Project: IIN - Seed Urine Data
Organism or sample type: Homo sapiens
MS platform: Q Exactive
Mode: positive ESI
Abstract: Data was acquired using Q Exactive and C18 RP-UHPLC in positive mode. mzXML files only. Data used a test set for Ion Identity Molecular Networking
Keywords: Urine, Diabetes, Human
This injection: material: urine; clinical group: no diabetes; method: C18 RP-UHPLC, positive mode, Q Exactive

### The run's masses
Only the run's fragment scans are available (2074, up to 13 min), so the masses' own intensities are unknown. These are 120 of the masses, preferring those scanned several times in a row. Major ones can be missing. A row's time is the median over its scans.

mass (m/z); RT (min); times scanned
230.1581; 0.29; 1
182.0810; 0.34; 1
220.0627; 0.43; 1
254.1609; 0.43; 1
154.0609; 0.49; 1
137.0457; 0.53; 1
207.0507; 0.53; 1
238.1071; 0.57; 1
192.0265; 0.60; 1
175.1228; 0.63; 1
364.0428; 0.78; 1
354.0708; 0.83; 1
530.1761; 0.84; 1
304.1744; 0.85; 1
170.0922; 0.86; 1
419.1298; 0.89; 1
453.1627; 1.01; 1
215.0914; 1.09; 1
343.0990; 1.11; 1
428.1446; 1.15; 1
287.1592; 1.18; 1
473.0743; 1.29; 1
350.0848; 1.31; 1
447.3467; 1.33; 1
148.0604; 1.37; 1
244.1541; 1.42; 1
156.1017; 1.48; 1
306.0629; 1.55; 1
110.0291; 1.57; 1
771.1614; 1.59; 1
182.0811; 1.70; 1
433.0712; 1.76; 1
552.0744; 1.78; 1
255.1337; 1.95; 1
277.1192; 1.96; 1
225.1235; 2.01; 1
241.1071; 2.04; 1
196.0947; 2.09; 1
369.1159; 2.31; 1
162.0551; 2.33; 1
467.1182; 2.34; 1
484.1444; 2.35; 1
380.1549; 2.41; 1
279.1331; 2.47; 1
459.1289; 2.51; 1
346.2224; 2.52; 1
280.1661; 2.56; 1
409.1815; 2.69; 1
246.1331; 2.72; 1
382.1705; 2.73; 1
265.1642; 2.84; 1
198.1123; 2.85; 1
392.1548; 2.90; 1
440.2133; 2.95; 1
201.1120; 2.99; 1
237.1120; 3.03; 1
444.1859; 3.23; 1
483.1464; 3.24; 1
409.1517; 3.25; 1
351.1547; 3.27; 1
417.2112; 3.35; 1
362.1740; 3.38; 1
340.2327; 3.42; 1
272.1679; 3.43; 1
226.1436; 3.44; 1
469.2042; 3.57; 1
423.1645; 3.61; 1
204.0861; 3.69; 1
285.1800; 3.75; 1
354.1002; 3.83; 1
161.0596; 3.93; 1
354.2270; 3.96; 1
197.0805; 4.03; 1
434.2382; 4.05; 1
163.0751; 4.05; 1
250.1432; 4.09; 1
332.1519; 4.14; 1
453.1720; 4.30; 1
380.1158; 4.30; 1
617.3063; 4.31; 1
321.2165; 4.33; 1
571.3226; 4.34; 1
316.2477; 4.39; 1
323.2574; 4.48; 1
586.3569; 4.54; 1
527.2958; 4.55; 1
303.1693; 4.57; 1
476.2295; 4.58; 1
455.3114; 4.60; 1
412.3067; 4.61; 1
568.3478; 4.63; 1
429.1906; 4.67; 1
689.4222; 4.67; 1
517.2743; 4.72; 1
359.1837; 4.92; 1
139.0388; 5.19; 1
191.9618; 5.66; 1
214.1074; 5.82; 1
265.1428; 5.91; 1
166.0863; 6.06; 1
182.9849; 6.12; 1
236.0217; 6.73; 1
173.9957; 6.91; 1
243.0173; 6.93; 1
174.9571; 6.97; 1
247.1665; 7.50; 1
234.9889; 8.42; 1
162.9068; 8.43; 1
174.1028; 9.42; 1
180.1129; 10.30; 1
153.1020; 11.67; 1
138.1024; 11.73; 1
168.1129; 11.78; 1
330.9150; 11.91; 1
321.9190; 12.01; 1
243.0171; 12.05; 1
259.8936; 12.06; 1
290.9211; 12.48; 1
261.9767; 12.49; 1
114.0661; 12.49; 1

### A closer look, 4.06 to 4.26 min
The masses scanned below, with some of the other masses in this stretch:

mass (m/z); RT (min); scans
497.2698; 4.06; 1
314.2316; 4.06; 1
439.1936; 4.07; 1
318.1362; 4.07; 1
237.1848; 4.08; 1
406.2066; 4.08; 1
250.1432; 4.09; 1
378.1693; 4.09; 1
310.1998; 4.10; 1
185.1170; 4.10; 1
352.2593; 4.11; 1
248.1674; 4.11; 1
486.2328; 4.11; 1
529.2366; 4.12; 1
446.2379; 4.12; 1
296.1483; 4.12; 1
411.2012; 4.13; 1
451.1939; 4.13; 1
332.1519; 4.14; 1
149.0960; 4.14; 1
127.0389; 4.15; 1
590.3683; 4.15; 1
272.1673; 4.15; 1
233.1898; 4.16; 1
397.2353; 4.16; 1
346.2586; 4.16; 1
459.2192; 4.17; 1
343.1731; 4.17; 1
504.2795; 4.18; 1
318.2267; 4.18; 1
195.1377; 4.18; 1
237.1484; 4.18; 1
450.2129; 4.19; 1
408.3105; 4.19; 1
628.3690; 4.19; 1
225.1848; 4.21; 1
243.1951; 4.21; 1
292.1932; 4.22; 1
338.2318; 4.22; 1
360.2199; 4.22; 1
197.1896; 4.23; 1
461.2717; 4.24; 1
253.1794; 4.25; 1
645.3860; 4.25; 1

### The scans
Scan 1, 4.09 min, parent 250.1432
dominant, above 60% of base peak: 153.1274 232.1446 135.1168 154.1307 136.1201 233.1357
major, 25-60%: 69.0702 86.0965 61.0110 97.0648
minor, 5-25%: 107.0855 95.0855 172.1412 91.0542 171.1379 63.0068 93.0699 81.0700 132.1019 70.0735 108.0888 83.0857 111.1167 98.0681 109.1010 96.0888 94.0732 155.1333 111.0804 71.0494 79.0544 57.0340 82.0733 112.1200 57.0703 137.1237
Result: Tentative composition C14H20NO3+.
Peak formulas, by exact mass:
- 153.1274: C10H17O+ (loss of C4H3NO2)
- 135.1168: C10H15+
- 132.1019: C6H14NO2+
- 111.1167: C8H15+
- 111.0804: C7H11O+
- 109.1010: C8H13+
- 107.0855: C8H11+
- 97.0648: C6H9O+
- 95.0855: C7H11+
- 93.0699: C7H9+
- 91.0542: C7H7+
- 86.0965: C5H12N+
- 83.0857: C6H11+
- 81.0700: C6H9+
- 79.0544: C6H7+
- 71.0494: C4H7O+
- 69.0702: C5H9+
- 63.0068: CH3O3+
- 57.0703: C4H9+
- 57.0340: C3H5O+

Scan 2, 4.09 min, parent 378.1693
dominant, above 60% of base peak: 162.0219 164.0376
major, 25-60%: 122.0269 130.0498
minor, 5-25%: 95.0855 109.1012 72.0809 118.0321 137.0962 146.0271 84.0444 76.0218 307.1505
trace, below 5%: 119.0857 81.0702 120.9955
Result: Small ions: 137.0962 C9H13O+, 130.0498 C5H8NO3+, 109.1012 C8H13+, 95.0855 C7H11+, 84.0444 C4H6NO+, 72.0809 C4H10N+. Tentative formulas, best first: C15H28N3O6S+ 0.41. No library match.

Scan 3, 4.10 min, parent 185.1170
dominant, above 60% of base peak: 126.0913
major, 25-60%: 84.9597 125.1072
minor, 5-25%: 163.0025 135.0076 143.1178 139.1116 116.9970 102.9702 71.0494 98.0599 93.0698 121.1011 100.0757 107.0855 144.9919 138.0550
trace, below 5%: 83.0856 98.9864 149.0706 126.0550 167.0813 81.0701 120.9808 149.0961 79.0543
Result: Tentative composition C10H17O3+. Some main peaks are unassigned, so the spectrum may be mixed.

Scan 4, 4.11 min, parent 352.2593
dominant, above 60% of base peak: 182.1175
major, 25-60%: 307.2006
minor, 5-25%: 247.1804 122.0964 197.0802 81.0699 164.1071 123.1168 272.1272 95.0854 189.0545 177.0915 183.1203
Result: Tentative composition C19H34N3O3+.
Peak formulas, by exact mass:
- 307.2006: C17H27N2O3+ (loss of C2H7N)
- 247.1804: C15H23N2O+
- 197.0802: C8H11N3O3+•
- 189.0545: C11H9O3+
- 182.1175: C10H16NO2+
- 177.0915: C11H13O2+
- 164.1071: C10H14NO+
- 123.1168: C9H15+
- 122.0964: C8H12N+
- 95.0854: C7H11+
- 81.0699: C6H9+

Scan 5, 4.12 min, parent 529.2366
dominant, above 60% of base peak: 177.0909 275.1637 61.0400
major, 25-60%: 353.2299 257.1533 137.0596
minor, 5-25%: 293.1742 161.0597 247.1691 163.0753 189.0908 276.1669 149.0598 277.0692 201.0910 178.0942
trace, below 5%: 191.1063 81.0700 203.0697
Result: Tentative formulas, best first: C28H37N2O6S+ 0.22. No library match.

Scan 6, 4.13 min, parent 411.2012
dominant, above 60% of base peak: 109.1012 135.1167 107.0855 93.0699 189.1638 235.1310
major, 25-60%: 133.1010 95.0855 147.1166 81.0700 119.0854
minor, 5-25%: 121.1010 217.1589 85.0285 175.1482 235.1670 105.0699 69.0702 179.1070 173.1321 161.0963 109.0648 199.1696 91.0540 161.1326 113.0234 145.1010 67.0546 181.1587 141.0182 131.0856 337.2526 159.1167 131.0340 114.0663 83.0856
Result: Tentative composition C21H31O8+.
Peak formulas, by exact mass:
- 217.1589: C15H21O+
- 199.1696: C12H23O2+
- 189.1638: C14H21+
- 181.1587: C12H21O+
- 179.1070: C11H15O2+
- 175.1482: C13H19+
- 173.1321: C13H17+
- 161.1326: C12H17+
- 161.0963: C11H13O+
- 159.1167: C12H15+
- 147.1166: C11H15+
- 145.1010: C11H13+
- 141.0182: C6H5O4+
- 135.1167: C10H15+
- 133.1010: C10H13+
- 131.0856: C10H11+
- 131.0340: C5H7O4+
- 121.1010: C9H13+
- 119.0854: C9H11+
- 113.0234: C5H5O3+
- 109.1012: C8H13+
- 109.0648: C7H9O+
- 107.0855: C8H11+
- 105.0699: C8H9+
- 95.0855: C7H11+
- 93.0699: C7H9+
- 91.0540: C7H7+
- 85.0285: C4H5O2+
- 83.0856: C6H11+
- 81.0700: C6H9+
- 69.0702: C5H9+
- 67.0546: C5H7+

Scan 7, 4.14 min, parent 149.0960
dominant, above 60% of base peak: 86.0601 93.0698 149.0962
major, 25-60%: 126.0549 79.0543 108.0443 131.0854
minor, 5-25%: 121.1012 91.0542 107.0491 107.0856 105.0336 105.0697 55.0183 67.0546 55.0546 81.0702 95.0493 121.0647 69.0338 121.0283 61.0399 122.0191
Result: The ion is C10H13O+. May be an in-source fragment.
Peak formulas, by exact mass:
- 149.0962: precursor
- 131.0854: C10H11+ (loss of H2O)
- 121.1012: C9H13+ (loss of CO)
- 121.0647: C8H9O+ (loss of C2H4)
- 107.0856: C8H11+ (loss of C2H2O)
- 107.0491: C7H7O+ (loss of C3H6)
- 105.0697: C8H9+ (loss of C2H4O)
- 105.0336: C7H5O+ (loss of C3H8)
- 95.0493: C6H7O+ (loss of C4H6)
- 93.0698: C7H9+ (loss of C3H4O)
- 91.0542: C7H7+ (loss of C3H6O)
- 81.0702: C6H9+ (loss of C4H4O)
- 79.0543: C6H7+ (loss of C4H6O)
- 69.0338: C4H5O+ (loss of C6H8)
- 67.0546: C5H7+ (loss of C5H6O)
- 55.0546: C4H7+ (loss of C6H6O)
- 55.0183: C3H3O+ (loss of C7H10)

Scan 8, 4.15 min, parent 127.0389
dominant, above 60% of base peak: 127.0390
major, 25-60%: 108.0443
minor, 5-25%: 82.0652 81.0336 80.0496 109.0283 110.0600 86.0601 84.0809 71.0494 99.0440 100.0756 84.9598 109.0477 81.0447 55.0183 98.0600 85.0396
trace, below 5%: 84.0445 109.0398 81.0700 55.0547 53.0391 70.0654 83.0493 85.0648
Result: Mass differences fit H2O to 109.0283, CO to 99.0440, CH2O2 to 81.0336. Small ions: 109.0283 C6H5O2+, 99.0440 C5H7O2+, 85.0396 C3H5N2O+, 81.0447 C4H5N2+, 81.0336 C5H5O+, 71.0494 C4H7O+, 55.0547 C4H7+, 55.0183 C3H3O+, 53.0391 C4H5+. No confident formula. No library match.

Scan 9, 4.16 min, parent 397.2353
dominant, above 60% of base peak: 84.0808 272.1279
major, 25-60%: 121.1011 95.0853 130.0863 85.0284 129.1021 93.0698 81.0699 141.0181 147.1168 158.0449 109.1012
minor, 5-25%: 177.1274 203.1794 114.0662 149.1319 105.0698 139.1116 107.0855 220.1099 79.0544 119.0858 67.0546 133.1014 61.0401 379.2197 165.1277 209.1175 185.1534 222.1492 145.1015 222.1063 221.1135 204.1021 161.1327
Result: Small ions: 165.1277 C11H17O+, 161.1327 C12H17+, 149.1319 C11H17+, 147.1168 C11H15+, 145.1015 C11H13+, 139.1116 C9H15O+, 133.1014 C10H13+, 130.0863 C6H12NO2+, 129.1021 C6H13N2O+, 121.1011 C9H13+, 119.0858 C9H11+, 114.0662 C4H8N3O+, 109.1012 C8H13+, 107.0855 C8H11+, 105.0698 C8H9+, 95.0853 C7H11+, 93.0698 C7H9+, 85.0284 C4H5O2+, 84.0808 C5H10N+, 81.0699 C6H9+, 79.0544 C6H7+, 67.0546 C5H7+. No confident formula. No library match.

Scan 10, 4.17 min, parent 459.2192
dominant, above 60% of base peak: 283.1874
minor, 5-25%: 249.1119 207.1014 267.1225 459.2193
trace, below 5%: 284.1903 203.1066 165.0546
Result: Likely formula C20H36O10 ([M+Na]+, ion C20H36NaO10+). This scan alone may not settle the call.
Peak formulas, by exact mass:
- 459.2193: precursor
- 283.1874: C14H28NaO4+
- 249.1119: C14H17O4+
- 207.1014: C12H15O3+
- 203.1066: C13H15O2+
- 165.0546: C9H9O3+

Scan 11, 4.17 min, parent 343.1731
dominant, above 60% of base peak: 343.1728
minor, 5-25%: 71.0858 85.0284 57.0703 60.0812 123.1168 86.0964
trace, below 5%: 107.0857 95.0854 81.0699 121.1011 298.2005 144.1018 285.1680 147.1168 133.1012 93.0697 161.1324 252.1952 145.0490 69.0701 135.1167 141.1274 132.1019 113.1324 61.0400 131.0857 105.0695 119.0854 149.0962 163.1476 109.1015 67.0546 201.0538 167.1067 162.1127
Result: Small ions: 163.1476 C12H19+, 162.1127 C7H16NO3+, 161.1324 C12H17+, 149.0962 C10H13O+, 147.1168 C11H15+, 144.1018 C7H14NO2+, 141.1274 C9H17O+, 135.1167 C10H15+, 133.1012 C10H13+, 132.1019 C6H14NO2+, 131.0857 C10H11+, 123.1168 C9H15+, 121.1011 C9H13+, 119.0854 C9H11+, 113.1324 C8H17+, 109.1015 C8H13+, 107.0857 C8H11+, 105.0695 C8H9+, 95.0854 C7H11+, 93.0697 C7H9+, 86.0964 C5H12N+, 85.0284 C4H5O2+, 81.0699 C6H9+, 71.0858 C5H11+, 69.0701 C5H9+, 67.0546 C5H7+, 60.0812 C3H10N+, 57.0703 C4H9+. No confident formula. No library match.

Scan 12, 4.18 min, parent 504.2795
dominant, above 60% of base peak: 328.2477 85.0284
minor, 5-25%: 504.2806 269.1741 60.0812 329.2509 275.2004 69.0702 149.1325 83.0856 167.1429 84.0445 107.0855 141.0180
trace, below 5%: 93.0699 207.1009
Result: Tentative composition C24H42NO10+. This scan alone may not settle the call.
Peak formulas, by exact mass:
- 504.2806: precursor
- 328.2477: C18H34NO4+
- 275.2004: C18H27O2+
- 269.1741: C15H25O4+
- 207.1009: C12H15O3+
- 167.1429: C11H19O+
- 149.1325: C11H17+
- 141.0180: C6H5O4+
- 107.0855: C8H11+
- 93.0699: C7H9+
- 85.0284: C4H5O2+
- 84.0445: C4H6NO+
- 83.0856: C6H11+
- 69.0702: C5H9+
- 60.0812: C3H10N+

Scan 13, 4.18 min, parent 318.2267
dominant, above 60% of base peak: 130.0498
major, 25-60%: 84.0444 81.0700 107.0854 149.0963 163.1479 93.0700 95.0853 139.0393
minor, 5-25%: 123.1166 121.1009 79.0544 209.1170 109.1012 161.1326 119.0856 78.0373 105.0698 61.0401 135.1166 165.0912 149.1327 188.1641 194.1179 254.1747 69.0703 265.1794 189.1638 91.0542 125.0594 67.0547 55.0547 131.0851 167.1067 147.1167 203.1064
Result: Tentative composition C16H32NO5+. This scan alone may not settle the call.
Peak formulas, by exact mass:
- 265.1794: C16H25O3+ (loss of 2 H2O + NH3)
- 254.1747: C14H24NO3+
- 189.1638: C14H21+
- 188.1641: C10H22NO2+
- 167.1067: C10H15O2+
- 165.0912: C10H13O2+
- 163.1479: C12H19+
- 161.1326: C12H17+
- 149.1327: C11H17+
- 149.0963: C10H13O+
- 147.1167: C11H15+
- 139.0393: C7H7O3+
- 135.1166: C10H15+
- 131.0851: C10H11+
- 125.0594: C7H9O2+
- 123.1166: C9H15+
- 121.1009: C9H13+
- 119.0856: C9H11+
- 109.1012: C8H13+
- 107.0854: C8H11+
- 105.0698: C8H9+
- 95.0853: C7H11+
- 93.0700: C7H9+
- 91.0542: C7H7+
- 81.0700: C6H9+
- 79.0544: C6H7+
- 69.0703: C5H9+
- 67.0547: C5H7+
- 55.0547: C4H7+

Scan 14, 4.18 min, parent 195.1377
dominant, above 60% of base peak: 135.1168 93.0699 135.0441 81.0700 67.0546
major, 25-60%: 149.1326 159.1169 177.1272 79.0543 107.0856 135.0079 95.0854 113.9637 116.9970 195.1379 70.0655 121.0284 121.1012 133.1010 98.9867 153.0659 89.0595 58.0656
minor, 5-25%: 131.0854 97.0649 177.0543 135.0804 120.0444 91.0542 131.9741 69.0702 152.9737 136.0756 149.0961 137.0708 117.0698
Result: Mass differences fit H2O to 177.1272, 2 H2O to 159.1169, CH2O2 to 149.1326, C2H4O2 to 135.1168. Small ions: 149.1326 C11H17+, 149.0961 C10H13O+, 137.0708 C7H9N2O+, 136.0756 C8H10NO+, 135.1168 C10H15+, 135.0804 C9H11O+, 133.1010 C10H13+, 121.1012 C9H13+, 107.0856 C8H11+, 97.0649 C6H9O+, 95.0854 C7H11+, 93.0699 C7H9+, 91.0542 C7H7+, 89.0595 C4H9O2+, 81.0700 C6H9+, 79.0543 C6H7+, 69.0702 C5H9+, 67.0546 C5H7+, 58.0656 C3H8N+. No confident formula. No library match.

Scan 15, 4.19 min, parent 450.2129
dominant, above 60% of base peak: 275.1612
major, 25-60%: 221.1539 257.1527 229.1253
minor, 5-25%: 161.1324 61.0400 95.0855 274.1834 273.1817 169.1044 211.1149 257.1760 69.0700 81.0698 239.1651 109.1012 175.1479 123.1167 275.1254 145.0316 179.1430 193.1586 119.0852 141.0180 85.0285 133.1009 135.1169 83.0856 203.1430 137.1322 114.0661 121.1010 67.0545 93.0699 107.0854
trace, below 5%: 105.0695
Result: Small ions: 161.1324 C12H17+, 137.1322 C10H17+, 135.1169 C10H15+, 133.1009 C10H13+, 123.1167 C9H15+, 121.1010 C9H13+, 119.0852 C9H11+, 114.0661 C4H8N3O+, 109.1012 C8H13+, 107.0854 C8H11+, 95.0855 C7H11+, 93.0699 C7H9+, 85.0285 C4H5O2+, 83.0856 C6H11+, 81.0698 C6H9+, 69.0700 C5H9+, 67.0545 C5H7+. No confident formula. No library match.

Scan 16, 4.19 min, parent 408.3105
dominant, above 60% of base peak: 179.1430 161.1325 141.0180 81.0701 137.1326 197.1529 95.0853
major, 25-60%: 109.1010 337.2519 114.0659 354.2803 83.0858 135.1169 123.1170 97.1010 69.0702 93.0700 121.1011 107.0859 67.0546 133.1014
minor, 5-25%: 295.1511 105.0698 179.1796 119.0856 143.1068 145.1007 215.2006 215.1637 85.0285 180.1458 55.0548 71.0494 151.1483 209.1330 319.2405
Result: Likely formula C24H41NO4 ([M+H]+, ion C24H42NO4+). Class: Steroids and steroid derivatives.
Structure candidates, most likely first:
- CC(CCC(N)=O)C1CCC2C3C(O)CC4CC(O)CCC4(C)C3CC(O)C12C as [M+H]+ 25%
- Apocholic acid, CC(CCC(=O)O)C1CCC2=C3CCC4CC(O)CCC4(C)C3CC(O)C21C as [M+NH4]+ 5%
- 3a,7k-chenodeoxy-cholic-acid, CC(CCC(=O)O)C1CCC2C3C(=O)CC4CC(O)CCC4(C)C3CCC12C as [M+NH4]+ 4%
- other 66%
Peak formulas, by exact mass:
- 354.2803: C24H36NO+ (loss of 3 H2O)
- 337.2519: C24H33O+
- 319.2405: C24H31+
- 215.2006: C13H27O2+
- 215.1637: C12H23O3+
- 209.1330: C16H17+
- 197.1529: C12H21O2+
- 179.1796: C13H23+
- 179.1430: C12H19O+
- 161.1325: C12H17+
- 151.1483: C11H19+
- 145.1007: C11H13+
- 143.1068: C8H15O2+
- 141.0180: C6H5O4+
- 137.1326: C10H17+
- 135.1169: C10H15+
- 133.1014: C10H13+
- 123.1170: C9H15+
- 121.1011: C9H13+
- 119.0856: C9H11+
- 109.1010: C8H13+
- 107.0859: C8H11+
- 105.0698: C8H9+
- 97.1010: C7H13+
- 95.0853: C7H11+
- 93.0700: C7H9+
- 85.0285: C4H5O2+
- 83.0858: C6H11+
- 81.0701: C6H9+
- 71.0494: C4H7O+
- 69.0702: C5H9+
- 67.0546: C5H7+
- 55.0548: C4H7+

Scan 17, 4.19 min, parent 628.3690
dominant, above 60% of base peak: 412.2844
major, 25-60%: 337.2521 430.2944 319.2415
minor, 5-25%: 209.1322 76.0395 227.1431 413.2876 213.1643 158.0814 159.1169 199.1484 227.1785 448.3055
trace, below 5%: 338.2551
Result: Likely formula C32H53NO11 ([M+H]+, ion C32H54NO11+). Class: Steroids and steroid derivatives.
Structure candidates for C32H53NO11 [M+H]+, most likely first:
- CC(CCC(=O)NCC(=O)O)C1CCC2C3C(O)CC4CC(OC5OC(CO)C(O)C(O)C5O)CCC4(C)C3CC(O)C12C (in silico) 8%
- CC(CCC(=O)NCC(=O)O)C1CCC2C3C(O)CC4CC(O)CCC4(C)C3CC(OC3OC(CO)C(O)C(O)C3O)C12C (in silico) 3%
- other 89%
Peak formulas, by exact mass:
- 448.3055: C26H42NO5+
- 430.2944: C26H40NO4+
- 337.2521: C24H33O+
- 319.2415: C24H31+
- 227.1785: C17H23+
- 227.1431: C16H19O+
- 213.1643: C16H21+
- 209.1322: C16H17+
- 199.1484: C15H19+
- 159.1169: C12H15+
- 158.0814: C7H12NO3+
- 76.0395: C2H6NO2+

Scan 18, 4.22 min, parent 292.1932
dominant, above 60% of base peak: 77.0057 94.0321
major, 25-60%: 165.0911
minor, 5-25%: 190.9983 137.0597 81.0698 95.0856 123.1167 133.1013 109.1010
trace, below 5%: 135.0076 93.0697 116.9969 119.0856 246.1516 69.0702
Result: Small ions: 81.0698 C6H9+. Tentative formulas, best first: C14H30NO3S+ 0.45. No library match.

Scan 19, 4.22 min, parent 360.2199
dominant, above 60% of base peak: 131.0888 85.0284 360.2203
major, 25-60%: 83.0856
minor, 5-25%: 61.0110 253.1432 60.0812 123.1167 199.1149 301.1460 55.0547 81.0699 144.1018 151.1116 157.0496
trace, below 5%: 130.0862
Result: Tentative composition C18H34NO4S+. This scan alone may not settle the call.
Peak formulas, by exact mass:
- 360.2203: precursor
- 301.1460: C15H25O4S+ (loss of C3H9N)
- 253.1432: C14H21O4+
- 199.1149: C11H19OS+
- 157.0496: C7H9O4+
- 151.1116: C10H15O+
- 144.1018: C7H14NO2+
- 131.0888: C7H15S+
- 130.0862: C6H12NO2+
- 123.1167: C9H15+
- 85.0284: C4H5O2+
- 83.0856: C6H11+
- 81.0699: C6H9+
- 61.0110: C2H5S+
- 60.0812: C3H10N+
- 55.0547: C4H7+

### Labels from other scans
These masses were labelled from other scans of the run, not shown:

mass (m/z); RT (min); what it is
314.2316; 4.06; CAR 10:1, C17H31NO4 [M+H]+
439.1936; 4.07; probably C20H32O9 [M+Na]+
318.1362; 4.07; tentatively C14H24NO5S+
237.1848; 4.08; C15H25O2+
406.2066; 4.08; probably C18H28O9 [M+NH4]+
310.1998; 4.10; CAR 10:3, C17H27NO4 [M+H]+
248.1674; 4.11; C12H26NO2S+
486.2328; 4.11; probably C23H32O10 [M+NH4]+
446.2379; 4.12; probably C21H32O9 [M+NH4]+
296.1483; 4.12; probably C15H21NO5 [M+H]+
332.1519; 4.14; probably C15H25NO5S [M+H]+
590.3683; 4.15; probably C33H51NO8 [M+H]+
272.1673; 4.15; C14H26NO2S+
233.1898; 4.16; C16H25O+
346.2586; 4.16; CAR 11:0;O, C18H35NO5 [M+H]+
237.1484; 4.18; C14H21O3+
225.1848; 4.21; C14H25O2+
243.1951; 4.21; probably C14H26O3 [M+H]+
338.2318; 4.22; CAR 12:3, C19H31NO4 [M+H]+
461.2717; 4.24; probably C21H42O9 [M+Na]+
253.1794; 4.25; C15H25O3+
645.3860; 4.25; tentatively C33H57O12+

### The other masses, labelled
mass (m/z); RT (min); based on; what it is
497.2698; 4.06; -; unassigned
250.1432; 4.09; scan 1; tentatively C14H20NO3+
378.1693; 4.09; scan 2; unassigned
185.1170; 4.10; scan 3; tentatively C10H17O3+ (the spectrum may be mixed)
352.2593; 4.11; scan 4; tentatively C19H34N3O3+
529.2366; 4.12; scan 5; unassigned
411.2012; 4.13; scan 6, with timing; probably [M+H-H2O]+ of the molecule that gives 446.2379 (C21H32O9)
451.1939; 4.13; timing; probably [M+Na]+ of the molecule that gives 446.2379 (C21H32O9)
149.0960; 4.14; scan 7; C10H13O+
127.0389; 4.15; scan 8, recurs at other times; unassigned (perhaps background, or a peak's tail)
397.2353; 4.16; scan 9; unassigned
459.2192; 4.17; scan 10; probably C20H36O10 [M+Na]+
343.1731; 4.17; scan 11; unassigned
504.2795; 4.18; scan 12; tentatively C24H42NO10+
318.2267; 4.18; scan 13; tentatively C16H32NO5+
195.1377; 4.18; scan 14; unassigned
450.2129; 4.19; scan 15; unassigned
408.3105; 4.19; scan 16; probably C24H41NO4 [M+H]+
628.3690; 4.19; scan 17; probably C32H53NO11 [M+H]+
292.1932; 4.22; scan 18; unassigned
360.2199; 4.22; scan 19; tentatively C18H34NO4S+
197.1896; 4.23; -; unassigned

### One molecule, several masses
- At 4.12 min, 3 masses probably come from one molecule, C21H32O9: 446.2379 [M+NH4]+, 451.1939 [M+Na]+ and 411.2012 [M+H-H2O]+.